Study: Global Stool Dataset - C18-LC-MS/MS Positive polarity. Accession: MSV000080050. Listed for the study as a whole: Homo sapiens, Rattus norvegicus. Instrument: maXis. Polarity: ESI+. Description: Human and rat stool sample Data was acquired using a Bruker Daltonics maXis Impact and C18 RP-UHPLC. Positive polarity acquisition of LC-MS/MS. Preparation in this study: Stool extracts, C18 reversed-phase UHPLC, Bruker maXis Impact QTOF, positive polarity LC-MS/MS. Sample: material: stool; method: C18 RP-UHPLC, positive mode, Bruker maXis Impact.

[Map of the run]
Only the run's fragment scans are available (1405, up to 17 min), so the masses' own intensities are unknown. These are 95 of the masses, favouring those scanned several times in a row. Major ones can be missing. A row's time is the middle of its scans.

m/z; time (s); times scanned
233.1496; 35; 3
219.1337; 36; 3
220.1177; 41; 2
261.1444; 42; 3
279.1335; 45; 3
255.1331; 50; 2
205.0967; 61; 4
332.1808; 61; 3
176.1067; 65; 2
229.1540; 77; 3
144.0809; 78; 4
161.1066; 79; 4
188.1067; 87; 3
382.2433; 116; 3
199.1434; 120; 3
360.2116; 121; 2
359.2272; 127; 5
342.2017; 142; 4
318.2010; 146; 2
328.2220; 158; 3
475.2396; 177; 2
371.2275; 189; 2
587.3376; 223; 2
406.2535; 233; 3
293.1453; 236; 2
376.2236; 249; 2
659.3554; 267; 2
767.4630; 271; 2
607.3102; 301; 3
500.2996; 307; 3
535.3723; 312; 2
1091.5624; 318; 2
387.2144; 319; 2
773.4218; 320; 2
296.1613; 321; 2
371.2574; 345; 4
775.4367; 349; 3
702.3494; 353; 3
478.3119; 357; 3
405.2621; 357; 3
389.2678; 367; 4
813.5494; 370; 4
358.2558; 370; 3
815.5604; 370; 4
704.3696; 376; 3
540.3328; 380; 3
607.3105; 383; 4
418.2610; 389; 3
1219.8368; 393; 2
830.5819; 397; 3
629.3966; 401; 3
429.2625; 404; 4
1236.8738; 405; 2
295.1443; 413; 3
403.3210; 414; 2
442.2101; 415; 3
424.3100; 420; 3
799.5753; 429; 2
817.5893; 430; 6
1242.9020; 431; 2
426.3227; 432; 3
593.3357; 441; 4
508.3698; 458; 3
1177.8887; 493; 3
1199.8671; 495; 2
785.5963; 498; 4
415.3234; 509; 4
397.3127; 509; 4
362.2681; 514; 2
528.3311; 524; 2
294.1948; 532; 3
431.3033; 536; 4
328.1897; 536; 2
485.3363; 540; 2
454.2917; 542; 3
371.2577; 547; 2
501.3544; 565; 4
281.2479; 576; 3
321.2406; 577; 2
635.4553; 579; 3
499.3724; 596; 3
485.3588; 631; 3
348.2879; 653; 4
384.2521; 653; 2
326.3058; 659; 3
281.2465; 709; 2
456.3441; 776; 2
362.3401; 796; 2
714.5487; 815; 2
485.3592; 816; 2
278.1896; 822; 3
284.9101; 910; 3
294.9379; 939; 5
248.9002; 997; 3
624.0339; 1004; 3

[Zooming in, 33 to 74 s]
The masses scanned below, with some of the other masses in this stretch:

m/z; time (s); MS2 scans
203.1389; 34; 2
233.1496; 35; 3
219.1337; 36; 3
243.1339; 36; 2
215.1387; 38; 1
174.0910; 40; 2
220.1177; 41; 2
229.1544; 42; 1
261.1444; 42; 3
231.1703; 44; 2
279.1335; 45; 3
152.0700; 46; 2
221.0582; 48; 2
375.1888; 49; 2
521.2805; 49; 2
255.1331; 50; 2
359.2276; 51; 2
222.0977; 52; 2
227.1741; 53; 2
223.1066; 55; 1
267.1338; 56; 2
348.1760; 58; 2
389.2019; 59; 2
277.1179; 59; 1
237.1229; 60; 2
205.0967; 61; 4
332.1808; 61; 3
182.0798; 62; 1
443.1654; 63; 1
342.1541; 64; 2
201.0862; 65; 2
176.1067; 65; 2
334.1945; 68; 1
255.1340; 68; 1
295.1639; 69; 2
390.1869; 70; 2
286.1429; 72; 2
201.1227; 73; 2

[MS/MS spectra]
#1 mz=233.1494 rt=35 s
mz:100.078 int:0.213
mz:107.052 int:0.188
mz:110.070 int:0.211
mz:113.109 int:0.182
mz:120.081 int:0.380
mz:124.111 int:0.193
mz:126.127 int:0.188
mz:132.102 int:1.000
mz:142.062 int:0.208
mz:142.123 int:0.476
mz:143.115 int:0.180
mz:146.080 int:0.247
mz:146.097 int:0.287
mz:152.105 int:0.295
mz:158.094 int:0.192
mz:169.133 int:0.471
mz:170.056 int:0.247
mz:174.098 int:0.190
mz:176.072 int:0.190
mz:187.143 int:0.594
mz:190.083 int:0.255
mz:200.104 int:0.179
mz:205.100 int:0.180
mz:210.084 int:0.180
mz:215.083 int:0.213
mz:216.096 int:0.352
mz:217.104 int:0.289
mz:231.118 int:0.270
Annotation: Ion formula probably C10H21N2O4+.
Possible structures for C10H20N2O4 [M+H]+ (probability): 2-[(3-amino-2-hydroxybutanoyl)amino]-4-methylpentanoic acid, CC(C)CC(NC(=O)C(O)C(C)N)C(=O)O, p=0.08; Threonylleucine, CC(C)CC(NC(=O)C(N)C(C)O)C(=O)O, p=0.05; N(6)-(2-hydroxyisobutanoyl)-lysine, CC(C)(O)C(=O)NCCCCC(N)C(=O)O, p=0.03; none of these, p=0.84
Fragment ions: 113.109 C6H13N2+; 120.081 C8H10N+; 124.111 C8H14N+; 126.127 C8H16N+; 132.102 C6H14NO2+; 142.123 C8H16NO+; 146.080 C6H12NO3+; 152.105 C9H14NO+; 169.133 C9H17N2O+; 187.143 C9H19N2O2+

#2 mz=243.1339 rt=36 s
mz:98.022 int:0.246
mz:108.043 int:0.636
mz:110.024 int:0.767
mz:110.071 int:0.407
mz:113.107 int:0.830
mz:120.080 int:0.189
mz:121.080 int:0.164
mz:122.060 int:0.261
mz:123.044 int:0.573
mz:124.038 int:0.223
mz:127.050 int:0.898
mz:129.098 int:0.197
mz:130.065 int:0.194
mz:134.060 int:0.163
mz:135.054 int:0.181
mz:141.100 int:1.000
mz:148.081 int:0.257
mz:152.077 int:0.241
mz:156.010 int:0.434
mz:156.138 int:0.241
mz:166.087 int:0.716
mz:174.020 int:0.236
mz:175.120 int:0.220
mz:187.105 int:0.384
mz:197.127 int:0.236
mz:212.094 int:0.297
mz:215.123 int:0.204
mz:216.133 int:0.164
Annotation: Ion formula probably C11H19N2O4+.
Fragment ions: 98.022 C4H4NO2+; 108.043 C6H6NO+; 110.024 C5H4NO2+; 113.107 C6H13N2+; 120.080 C8H10N+; 122.060 C7H8NO+; 123.044 C7H7O2+; 124.038 C6H6NO2+; 127.050 C5H7N2O2+; 130.065 C9H8N+; 134.060 C8H8NO+; 141.100 C7H13N2O+; 156.138 C9H18NO+; 166.087 C9H12NO2+; 197.127 C10H17N2O2+

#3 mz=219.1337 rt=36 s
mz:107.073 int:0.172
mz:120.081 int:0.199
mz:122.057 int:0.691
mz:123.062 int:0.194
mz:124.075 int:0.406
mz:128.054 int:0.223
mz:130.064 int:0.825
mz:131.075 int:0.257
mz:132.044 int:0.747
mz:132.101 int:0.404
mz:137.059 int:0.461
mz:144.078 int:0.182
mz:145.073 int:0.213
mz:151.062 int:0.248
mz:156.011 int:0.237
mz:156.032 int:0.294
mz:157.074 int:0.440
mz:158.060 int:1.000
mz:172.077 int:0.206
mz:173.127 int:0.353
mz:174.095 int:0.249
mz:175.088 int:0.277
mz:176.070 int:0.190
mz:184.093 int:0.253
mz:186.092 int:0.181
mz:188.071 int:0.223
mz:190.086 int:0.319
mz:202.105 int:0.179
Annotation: Ion formula probably C9H19N2O4+. This scan alone may not settle the call.
Fragment ions: 120.081 C8H10N+; 124.075 C7H10NO+; 130.064 C9H8N+; 132.101 C6H14NO2+; 137.059 C8H9O2+; 173.127 C8H17N2O2+; 202.105 C9H16NO4+

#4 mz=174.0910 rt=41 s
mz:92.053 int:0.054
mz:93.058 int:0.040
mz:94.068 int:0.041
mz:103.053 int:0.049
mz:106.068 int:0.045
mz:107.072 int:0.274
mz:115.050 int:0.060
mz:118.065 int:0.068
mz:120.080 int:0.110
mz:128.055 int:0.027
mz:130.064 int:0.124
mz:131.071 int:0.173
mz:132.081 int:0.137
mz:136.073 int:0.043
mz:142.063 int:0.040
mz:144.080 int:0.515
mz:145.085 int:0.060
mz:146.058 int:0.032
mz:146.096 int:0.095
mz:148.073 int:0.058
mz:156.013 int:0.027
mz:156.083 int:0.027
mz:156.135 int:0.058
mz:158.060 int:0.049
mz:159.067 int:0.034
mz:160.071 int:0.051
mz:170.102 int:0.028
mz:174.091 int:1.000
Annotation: Composition C11H12NO+; not identified further.
Possible structures (probability): C[n+]1cccc(Cc2ccco2)c1 as [M]+ (in silico), p=0.06; 5-(furan-2-ylmethyl)-2-methylpyridine, Cc1ccc(Cc2ccco2)cn1 as [M+H]+, p=0.04; none of these, p=0.90
Fragment ions: 103.053 C8H7+; 118.065 C8H8N+; 120.080 C8H10N+; 130.064 C9H8N+; 132.081 C9H10N+; 142.063 C10H8N+; 144.080 C10H10N+; 146.058 C9H8NO+; 146.096 C10H12N+; 158.060 C10H8NO+; 174.091 precursor

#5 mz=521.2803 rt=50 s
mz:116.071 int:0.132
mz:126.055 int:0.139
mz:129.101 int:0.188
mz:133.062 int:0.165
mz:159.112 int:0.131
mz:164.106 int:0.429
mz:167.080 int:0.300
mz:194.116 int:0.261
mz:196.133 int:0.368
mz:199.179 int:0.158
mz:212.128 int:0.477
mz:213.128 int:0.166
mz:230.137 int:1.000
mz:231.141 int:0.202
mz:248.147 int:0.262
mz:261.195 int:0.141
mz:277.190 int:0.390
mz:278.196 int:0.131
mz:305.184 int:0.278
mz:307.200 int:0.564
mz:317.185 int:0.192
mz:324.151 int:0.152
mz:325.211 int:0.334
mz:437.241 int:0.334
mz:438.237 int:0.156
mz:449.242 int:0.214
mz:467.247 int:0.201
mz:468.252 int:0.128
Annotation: Likely formula C22H40N4O10 ([M+H]+, ion C22H41N4O10+).
Fragment ions: 116.071 C5H10NO2+; 126.055 C6H8NO2+; 129.101 C6H13N2O+; 133.062 C4H9N2O3+; 159.112 C7H15N2O2+; 164.106 C10H14NO+; 167.080 C8H11N2O2+; 194.116 C11H16NO2+; 196.133 C11H18NO2+; 199.179 C11H23N2O+; 212.128 C11H18NO3+; 213.128 C15H17O+; 230.137 C11H20NO4+; 248.147 C11H22NO5+; 261.195 C16H25N2O+; 277.190 C16H25N2O2+; 278.196 C13H28NO5+; 305.184 C12H25N4O5+; 449.242 C22H33N4O6+; 467.247 C22H35N4O7+; 468.252 C19H38N3O10+

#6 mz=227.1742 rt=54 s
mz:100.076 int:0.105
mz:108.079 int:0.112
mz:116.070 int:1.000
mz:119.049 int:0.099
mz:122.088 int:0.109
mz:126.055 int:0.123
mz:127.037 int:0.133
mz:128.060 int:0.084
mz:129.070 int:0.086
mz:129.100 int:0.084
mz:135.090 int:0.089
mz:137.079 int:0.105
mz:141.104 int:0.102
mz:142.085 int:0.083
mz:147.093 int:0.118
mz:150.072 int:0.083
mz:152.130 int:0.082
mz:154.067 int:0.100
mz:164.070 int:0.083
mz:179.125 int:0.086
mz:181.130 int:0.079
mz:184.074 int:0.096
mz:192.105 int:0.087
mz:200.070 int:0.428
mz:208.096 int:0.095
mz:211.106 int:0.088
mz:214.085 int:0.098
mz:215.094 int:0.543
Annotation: Ion formula probably C12H23N2O2+. This scan alone may not settle the call.
Fragment ions: 100.076 C5H10NO+; 108.079 C7H10N+; 116.070 C5H10NO2+; 119.049 C8H7O+; 126.055 C6H8NO2+; 129.100 C6H13N2O+; 141.104 C7H13N2O+; 142.085 C7H12NO2+; 147.093 C9H11N2+

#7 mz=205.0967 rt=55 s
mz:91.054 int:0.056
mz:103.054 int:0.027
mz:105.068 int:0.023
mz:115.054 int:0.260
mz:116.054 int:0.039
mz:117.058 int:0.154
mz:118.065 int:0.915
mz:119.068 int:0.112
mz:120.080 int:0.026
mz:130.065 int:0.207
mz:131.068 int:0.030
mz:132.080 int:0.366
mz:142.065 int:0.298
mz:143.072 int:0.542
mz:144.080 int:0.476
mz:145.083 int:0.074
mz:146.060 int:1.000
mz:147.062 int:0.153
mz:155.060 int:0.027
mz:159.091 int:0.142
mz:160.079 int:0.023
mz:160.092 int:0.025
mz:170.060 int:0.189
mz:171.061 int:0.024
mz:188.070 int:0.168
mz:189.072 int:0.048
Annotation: [M+H]+ of C11H12N2O2, probably Tryptophan, NC(Cc1c[nH]c2ccccc12)C(=O)O.
Possible structures for C11H12N2O2 [M+H]+ (probability): Tryptophan, NC(Cc1c[nH]c2ccccc12)C(=O)O, p=0.72; none of these, p=0.28
Fragment ions: 91.054 C7H7+; 115.054 C9H7+; 118.065 C8H8N+ (*c1c[nH]c2ccccc12); 130.065 C9H8N+ indolylmethyl (quinolinium); 132.080 C9H10N+ (*Cc1c[nH]c2ccccc12); 142.065 C10H8N+; 144.080 C10H10N+; 146.060 C9H8NO+; 159.091 C10H11N2+ tryptophan immonium; 170.060 C11H8NO+; 188.070 C11H10NO2+

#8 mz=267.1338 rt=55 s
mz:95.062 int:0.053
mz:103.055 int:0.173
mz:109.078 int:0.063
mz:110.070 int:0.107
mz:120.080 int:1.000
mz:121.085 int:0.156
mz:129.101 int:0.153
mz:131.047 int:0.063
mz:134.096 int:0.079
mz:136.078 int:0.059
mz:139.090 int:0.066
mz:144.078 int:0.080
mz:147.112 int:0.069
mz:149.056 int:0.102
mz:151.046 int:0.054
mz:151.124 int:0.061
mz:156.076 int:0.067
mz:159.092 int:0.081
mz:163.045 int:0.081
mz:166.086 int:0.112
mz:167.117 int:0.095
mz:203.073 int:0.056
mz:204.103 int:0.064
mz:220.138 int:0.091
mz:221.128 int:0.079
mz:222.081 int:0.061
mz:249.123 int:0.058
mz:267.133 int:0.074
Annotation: Ion formula probably C13H19N2O4+.
Fragment ions: 95.062 C5H7N2+; 103.055 C8H7+; 120.080 C8H10N+; 129.101 C6H13N2O+; 131.047 C9H7O+; 134.096 C9H12N+; 147.112 C6H15N2O2+; 149.056 C4H9N2O4+; 151.124 C9H15N2+; 159.092 C10H11N2+; 166.086 C9H12NO2+; 167.117 C9H15N2O+; 204.103 C12H14NO2+; 221.128 C12H17N2O2+; 249.123 C13H17N2O3+

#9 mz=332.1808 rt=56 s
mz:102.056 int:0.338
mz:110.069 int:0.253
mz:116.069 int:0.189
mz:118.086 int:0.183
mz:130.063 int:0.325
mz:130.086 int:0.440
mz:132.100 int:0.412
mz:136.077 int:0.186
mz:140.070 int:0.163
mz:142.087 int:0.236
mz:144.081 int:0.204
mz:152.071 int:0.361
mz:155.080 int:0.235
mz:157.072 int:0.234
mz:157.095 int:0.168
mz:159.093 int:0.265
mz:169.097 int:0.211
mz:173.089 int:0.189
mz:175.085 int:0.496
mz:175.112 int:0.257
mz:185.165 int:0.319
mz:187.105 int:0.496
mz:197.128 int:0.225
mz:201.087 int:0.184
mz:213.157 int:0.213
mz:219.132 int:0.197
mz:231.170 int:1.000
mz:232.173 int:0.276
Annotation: Likely formula C14H25N3O6 ([M+H]+, ion C14H26N3O6+). This scan alone may not settle the call.
Fragment ions: 102.056 C4H8NO2+; 116.069 C5H10NO2+; 118.086 C5H12NO2+; 130.063 C9H8N+; 130.086 C6H12NO2+; 132.100 C6H14NO2+; 136.077 C8H10NO+; 140.070 C7H10NO2+; 142.087 C7H12NO2+; 144.081 C10H10N+; 152.071 C8H10NO2+; 155.080 C7H11N2O2+; 157.095 C7H13N2O2+; 159.093 C10H11N2+; 169.097 C8H13N2O2+; 175.085 C10H11N2O+; 175.112 C12H15O+; 185.165 C10H21N2O+; 187.105 C8H15N2O3+; 197.128 C10H17N2O2+; 201.087 C8H13N2O4+; 213.157 C11H21N2O2+; 219.132 C9H19N2O4+; 231.170 C11H23N2O3+

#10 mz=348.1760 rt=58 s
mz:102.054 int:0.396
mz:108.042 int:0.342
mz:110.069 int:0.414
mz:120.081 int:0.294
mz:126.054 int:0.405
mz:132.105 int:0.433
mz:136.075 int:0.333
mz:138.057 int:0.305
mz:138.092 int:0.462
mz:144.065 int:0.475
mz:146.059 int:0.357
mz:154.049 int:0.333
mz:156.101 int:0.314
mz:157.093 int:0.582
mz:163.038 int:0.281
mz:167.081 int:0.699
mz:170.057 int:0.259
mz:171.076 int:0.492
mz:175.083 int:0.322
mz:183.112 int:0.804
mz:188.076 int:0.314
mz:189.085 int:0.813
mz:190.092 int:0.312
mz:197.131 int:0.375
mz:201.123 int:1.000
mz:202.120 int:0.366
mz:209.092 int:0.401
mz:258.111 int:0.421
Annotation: Likely formula C14H25N3O7 ([M+H]+, ion C14H26N3O7+). This scan alone may not settle the call.
Fragment ions: 102.054 C4H8NO2+; 108.042 C6H6NO+; 120.081 C8H10N+; 126.054 C6H8NO2+; 136.075 C8H10NO+; 138.092 C8H12NO+; 144.065 C6H10NO3+; 146.059 C9H8NO+; 154.049 C7H8NO3+; 156.101 C8H14NO2+; 163.038 C9H7O3+; 167.081 C8H11N2O2+; 171.076 C7H11N2O3+; 183.112 C9H15N2O2+; 189.085 C7H13N2O4+; 201.123 C9H17N2O3+

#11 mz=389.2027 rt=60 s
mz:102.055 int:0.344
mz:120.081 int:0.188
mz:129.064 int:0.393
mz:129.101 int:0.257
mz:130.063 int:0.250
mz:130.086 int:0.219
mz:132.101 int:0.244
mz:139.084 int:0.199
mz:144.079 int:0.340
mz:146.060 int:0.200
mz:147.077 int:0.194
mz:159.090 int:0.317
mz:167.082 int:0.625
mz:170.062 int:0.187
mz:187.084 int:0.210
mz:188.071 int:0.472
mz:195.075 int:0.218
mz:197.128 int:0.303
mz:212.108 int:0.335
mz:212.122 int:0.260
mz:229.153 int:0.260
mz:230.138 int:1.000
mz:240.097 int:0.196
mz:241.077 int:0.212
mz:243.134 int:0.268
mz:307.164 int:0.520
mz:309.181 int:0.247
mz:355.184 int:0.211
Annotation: Likely formula C16H28N4O7 ([M+H]+, ion C16H29N4O7+). This scan alone may not settle the call.
Fragment ions: 102.055 C4H8NO2+; 120.081 C8H10N+; 129.064 C5H9N2O2+; 129.101 C6H13N2O+; 130.063 C9H8N+; 130.086 C6H12NO2+; 132.101 C6H14NO2+; 144.079 C10H10N+; 146.060 C9H8NO+; 147.077 C5H11N2O3+; 159.090 C10H11N2+; 167.082 C8H11N2O2+; 188.071 C11H10NO2+; 195.075 C9H11N2O3+; 197.128 C10H17N2O2+; 212.108 C14H14NO+; 212.122 C6H18N3O5+; 229.153 C11H21N2O3+; 230.138 C11H20NO4+; 240.097 C10H14N3O4+; 241.077 C5H13N4O7+; 243.134 C11H19N2O4+

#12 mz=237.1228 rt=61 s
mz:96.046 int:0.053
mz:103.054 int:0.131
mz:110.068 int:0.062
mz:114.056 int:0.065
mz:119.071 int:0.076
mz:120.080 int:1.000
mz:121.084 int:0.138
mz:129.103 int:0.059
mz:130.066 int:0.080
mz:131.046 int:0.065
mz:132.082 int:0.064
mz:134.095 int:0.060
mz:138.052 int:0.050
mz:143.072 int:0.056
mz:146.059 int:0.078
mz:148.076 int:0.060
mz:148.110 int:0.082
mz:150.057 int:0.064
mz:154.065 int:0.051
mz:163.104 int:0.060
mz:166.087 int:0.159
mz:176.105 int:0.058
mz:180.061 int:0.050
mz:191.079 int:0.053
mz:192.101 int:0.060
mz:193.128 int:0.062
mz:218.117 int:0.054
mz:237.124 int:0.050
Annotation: Likely formula C12H16N2O3 ([M+H]+, ion C12H17N2O3+).
Possible structures for C12H16N2O3 [M+H]+ (probability): beta-Ala-Phe, NCCC(=O)NC(Cc1ccccc1)C(=O)O, p=0.25; Ala-phe, CC(N)C(=O)NC(Cc1ccccc1)C(=O)O, p=0.04; none of these, p=0.71
Fragment ions: 103.054 C8H7+; 114.056 C5H8NO2+; 119.071 C5H11O3+; 120.080 C8H10N+; 129.103 C6H13N2O+; 130.066 C9H8N+; 131.046 C4H7N2O3+; 132.082 C9H10N+; 134.095 C9H12N+; 146.059 C9H8NO+; 148.076 C9H10NO+; 148.110 C10H14N+; 154.065 C11H8N+; 166.087 C9H12NO2+; 176.105 C11H14NO+; 191.079 C10H11N2O2+; 192.101 C11H14NO2+; 237.124 precursor

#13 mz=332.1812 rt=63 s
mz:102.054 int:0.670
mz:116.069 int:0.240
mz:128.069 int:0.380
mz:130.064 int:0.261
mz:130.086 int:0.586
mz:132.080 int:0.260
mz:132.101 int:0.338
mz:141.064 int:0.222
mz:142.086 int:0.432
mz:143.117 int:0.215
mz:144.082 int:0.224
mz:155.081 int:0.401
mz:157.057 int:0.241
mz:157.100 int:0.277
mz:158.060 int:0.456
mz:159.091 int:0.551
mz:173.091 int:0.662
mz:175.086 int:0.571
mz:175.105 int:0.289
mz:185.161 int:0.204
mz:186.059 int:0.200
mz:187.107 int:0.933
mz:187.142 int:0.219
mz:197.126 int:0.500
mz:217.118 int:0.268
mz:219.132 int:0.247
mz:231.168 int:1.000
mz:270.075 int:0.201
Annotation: Likely formula C14H25N3O6 ([M+H]+, ion C14H26N3O6+). This scan alone may not settle the call.
Fragment ions: 102.054 C4H8NO2+; 116.069 C5H10NO2+; 128.069 C6H10NO2+; 130.064 C9H8N+; 130.086 C6H12NO2+; 132.080 C9H10N+; 132.101 C6H14NO2+; 141.064 C6H9N2O2+; 142.086 C7H12NO2+; 143.117 C7H15N2O+; 144.082 C10H10N+; 155.081 C7H11N2O2+; 157.100 C12H13+; 158.060 C10H8NO+; 159.091 C10H11N2+; 173.091 C7H13N2O3+; 175.086 C10H11N2O+; 175.105 C7H15N2O3+; 187.107 C8H15N2O3+; 187.142 C9H19N2O2+; 197.126 C10H17N2O2+; 217.118 C9H17N2O4+; 219.132 C9H19N2O4+; 231.168 C11H23N2O3+

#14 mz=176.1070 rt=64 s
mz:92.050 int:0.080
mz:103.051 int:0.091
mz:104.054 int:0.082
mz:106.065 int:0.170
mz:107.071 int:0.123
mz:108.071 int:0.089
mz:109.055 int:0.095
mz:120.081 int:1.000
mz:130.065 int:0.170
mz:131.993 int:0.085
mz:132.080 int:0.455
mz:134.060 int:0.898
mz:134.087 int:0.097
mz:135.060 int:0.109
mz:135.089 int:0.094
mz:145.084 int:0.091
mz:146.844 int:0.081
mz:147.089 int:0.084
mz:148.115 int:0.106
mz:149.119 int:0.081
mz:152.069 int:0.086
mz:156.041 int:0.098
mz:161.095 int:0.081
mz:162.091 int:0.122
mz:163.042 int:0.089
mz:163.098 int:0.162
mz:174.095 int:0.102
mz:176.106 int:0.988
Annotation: Likely formula C11H13NO ([M+H]+, ion C11H14NO+).
Fragment ions: 92.050 C6H6N+; 106.065 C7H8N+; 120.081 C8H10N+; 130.065 C9H8N+; 132.080 C9H10N+; 134.060 C8H8NO+; 162.091 C10H12NO+; 176.106 precursor

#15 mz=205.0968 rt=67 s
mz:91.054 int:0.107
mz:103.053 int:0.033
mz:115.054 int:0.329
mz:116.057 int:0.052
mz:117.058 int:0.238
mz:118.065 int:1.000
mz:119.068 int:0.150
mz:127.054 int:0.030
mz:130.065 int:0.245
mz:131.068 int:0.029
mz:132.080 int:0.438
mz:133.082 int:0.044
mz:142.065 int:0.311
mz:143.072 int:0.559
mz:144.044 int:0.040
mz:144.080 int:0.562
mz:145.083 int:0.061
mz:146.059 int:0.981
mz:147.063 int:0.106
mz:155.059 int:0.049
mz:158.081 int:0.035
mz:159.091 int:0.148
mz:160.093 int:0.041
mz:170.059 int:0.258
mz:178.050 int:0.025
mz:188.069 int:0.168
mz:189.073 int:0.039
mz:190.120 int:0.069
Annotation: [M+H]+ of C11H12N2O2, probably Tryptophan, NC(Cc1c[nH]c2ccccc12)C(=O)O.
Possible structures for C11H12N2O2 [M+H]+ (probability): Tryptophan, NC(Cc1c[nH]c2ccccc12)C(=O)O, p=0.72; none of these, p=0.28
Fragment ions: 91.054 C7H7+; 115.054 C9H7+; 118.065 C8H8N+ (*c1c[nH]c2ccccc12); 130.065 C9H8N+ indolylmethyl (quinolinium); 132.080 C9H10N+ (*Cc1c[nH]c2ccccc12); 142.065 C10H8N+; 144.080 C10H10N+; 146.059 C9H8NO+; 155.059 C10H7N2+; 159.091 C10H11N2+ tryptophan immonium; 170.059 C11H8NO+; 188.069 C11H10NO2+

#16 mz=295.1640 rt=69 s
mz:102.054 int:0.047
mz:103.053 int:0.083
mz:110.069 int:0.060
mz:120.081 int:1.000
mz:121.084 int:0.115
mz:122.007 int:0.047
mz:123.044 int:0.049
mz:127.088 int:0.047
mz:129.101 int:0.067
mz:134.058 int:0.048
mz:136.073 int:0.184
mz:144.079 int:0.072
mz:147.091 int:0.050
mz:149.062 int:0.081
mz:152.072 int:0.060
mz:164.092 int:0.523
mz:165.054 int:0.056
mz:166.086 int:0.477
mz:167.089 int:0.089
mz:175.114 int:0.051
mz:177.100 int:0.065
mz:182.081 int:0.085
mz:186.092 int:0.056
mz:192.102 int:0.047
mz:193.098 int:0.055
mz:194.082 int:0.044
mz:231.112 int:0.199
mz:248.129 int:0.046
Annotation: Ion formula probably C15H23N2O4+.
Possible structures for C15H22N2O4 [M+H]+ (probability): H-Leu-Tyr-OH, CC(C)CC(N)C(=O)NC(Cc1ccc(O)cc1)C(=O)O, p=0.07; 2-(6-aminohexanoylamino)-3-(4-hydroxyphenyl)propanoic acid, NCCCCCC(=O)NC(Cc1ccc(O)cc1)C(=O)O, p=0.06; none of these, p=0.87
Fragment ions: 102.054 C4H8NO2+; 103.053 C8H7+; 120.081 C8H10N+; 123.044 C7H7O2+; 127.088 C6H11N2O+; 129.101 C6H13N2O+; 134.058 C8H8NO+; 144.079 C10H10N+; 147.091 C9H11N2+; 152.072 C8H10NO2+; 164.092 C6H14NO4+; 165.054 C9H9O3+; 166.086 C9H12NO2+; 177.100 C10H13N2O+; 182.081 C9H12NO3+; 186.092 C12H12NO+; 192.102 C11H14NO2+; 193.098 C10H13N2O2+; 194.082 C10H12NO3+; 231.112 C13H15N2O2+; 248.129 C14H18NO3+

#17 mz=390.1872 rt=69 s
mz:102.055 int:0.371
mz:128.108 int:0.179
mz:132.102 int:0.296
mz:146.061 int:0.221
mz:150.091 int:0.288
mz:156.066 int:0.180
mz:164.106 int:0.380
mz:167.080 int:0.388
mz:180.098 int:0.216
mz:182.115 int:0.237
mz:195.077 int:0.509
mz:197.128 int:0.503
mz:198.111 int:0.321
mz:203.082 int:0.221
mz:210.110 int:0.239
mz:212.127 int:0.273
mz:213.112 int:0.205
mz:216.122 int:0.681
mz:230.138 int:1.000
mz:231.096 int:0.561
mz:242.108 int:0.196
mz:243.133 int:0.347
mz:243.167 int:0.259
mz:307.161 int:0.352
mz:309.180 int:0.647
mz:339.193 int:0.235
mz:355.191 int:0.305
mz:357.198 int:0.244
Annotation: Ion formula probably C16H28N3O8+. The call may need more than this one scan.
Fragment ions: 102.055 C4H8NO2+; 128.108 C7H14NO+; 132.102 C6H14NO2+; 146.061 C9H8NO+; 150.091 C9H12NO+; 156.066 C7H10NO3+; 164.106 C10H14NO+; 167.080 C8H11N2O2+; 180.098 C5H14N3O4+; 182.115 C10H16NO2+; 195.077 C9H11N2O3+; 197.128 C10H17N2O2+; 198.111 C10H16NO3+; 203.082 C11H11N2O2+; 212.127 C11H18NO3+; 213.112 C11H17O4+; 216.122 C10H18NO4+; 230.138 C11H20NO4+; 231.096 C9H15N2O5+; 243.133 C11H19N2O4+; 243.167 C12H23N2O3+

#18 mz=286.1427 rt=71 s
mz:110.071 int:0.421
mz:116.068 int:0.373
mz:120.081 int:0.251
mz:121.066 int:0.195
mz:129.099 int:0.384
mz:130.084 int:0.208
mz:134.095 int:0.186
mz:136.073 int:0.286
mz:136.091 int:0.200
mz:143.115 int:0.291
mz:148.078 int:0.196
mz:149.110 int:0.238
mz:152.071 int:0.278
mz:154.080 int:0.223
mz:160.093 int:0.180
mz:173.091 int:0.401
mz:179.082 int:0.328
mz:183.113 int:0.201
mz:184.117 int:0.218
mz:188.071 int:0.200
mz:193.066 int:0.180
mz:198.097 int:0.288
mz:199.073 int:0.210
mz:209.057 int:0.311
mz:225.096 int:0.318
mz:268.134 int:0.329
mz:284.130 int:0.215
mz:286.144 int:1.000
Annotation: Ion formula probably C17H20NO3+. This scan alone may not settle the call. Some main peaks are unassigned, so the spectrum may be mixed.

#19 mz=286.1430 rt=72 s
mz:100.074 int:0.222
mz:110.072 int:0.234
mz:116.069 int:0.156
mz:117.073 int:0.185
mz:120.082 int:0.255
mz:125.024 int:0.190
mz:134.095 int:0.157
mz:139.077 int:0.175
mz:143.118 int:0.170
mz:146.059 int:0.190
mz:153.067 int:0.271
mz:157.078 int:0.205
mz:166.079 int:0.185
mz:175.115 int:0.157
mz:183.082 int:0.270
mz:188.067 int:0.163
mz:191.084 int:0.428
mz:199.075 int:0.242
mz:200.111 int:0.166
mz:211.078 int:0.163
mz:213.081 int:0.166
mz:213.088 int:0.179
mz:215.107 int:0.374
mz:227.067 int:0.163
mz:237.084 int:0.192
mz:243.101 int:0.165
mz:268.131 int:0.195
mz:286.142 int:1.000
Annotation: Ion formula probably C17H20NO3+.
Fragment ions: 100.074 C5H10NO+; 116.069 C5H10NO2+; 120.082 C8H10N+; 125.024 C6H5O3+; 134.095 C9H12N+; 139.077 C8H11O2+; 146.059 C9H8NO+; 153.067 C12H9+; 183.082 C13H11O+; 191.084 C15H11+; 199.075 C13H11O2+; 213.088 C14H13O2+; 215.107 C14H15O2+; 227.067 C14H11O3+; 243.101 C15H15O3+; 268.131 C17H18NO2+; 286.142 precursor

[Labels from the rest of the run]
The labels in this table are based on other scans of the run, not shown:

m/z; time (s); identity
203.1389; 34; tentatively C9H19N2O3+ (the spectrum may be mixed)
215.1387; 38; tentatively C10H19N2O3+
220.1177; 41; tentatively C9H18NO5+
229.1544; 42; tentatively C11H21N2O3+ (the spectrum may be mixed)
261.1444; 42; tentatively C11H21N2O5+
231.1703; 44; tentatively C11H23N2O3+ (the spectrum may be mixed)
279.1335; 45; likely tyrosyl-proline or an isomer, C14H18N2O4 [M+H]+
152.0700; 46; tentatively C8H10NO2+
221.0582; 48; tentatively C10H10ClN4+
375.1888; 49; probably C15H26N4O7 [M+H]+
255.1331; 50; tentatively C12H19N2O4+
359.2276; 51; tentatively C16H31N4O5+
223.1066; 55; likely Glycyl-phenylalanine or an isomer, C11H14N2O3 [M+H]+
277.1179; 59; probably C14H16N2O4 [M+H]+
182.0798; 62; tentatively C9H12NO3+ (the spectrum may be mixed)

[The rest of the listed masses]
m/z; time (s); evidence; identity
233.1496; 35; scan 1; tentatively C10H21N2O4+
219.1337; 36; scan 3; tentatively C9H19N2O4+
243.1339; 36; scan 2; tentatively C11H19N2O4+
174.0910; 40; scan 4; C11H12NO+
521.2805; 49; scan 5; probably C22H40N4O10 [M+H]+
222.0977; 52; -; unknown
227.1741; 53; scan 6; tentatively C12H23N2O2+
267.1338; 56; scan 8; tentatively C13H19N2O4+
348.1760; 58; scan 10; probably C14H25N3O7 [M+H]+
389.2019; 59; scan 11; probably C16H28N4O7 [M+H]+
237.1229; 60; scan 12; probably C12H16N2O3 [M+H]+
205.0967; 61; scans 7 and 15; likely Tryptophan, C11H12N2O2 [M+H]+
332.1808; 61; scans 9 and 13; probably C14H25N3O6 [M+H]+
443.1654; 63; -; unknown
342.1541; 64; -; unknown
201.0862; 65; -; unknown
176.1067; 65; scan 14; probably C11H13NO [M+H]+
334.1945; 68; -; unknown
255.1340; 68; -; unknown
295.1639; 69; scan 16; tentatively C15H23N2O4+
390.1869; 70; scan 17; tentatively C16H28N3O8+
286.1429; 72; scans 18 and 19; tentatively C17H20NO3+ (the spectrum may be mixed)
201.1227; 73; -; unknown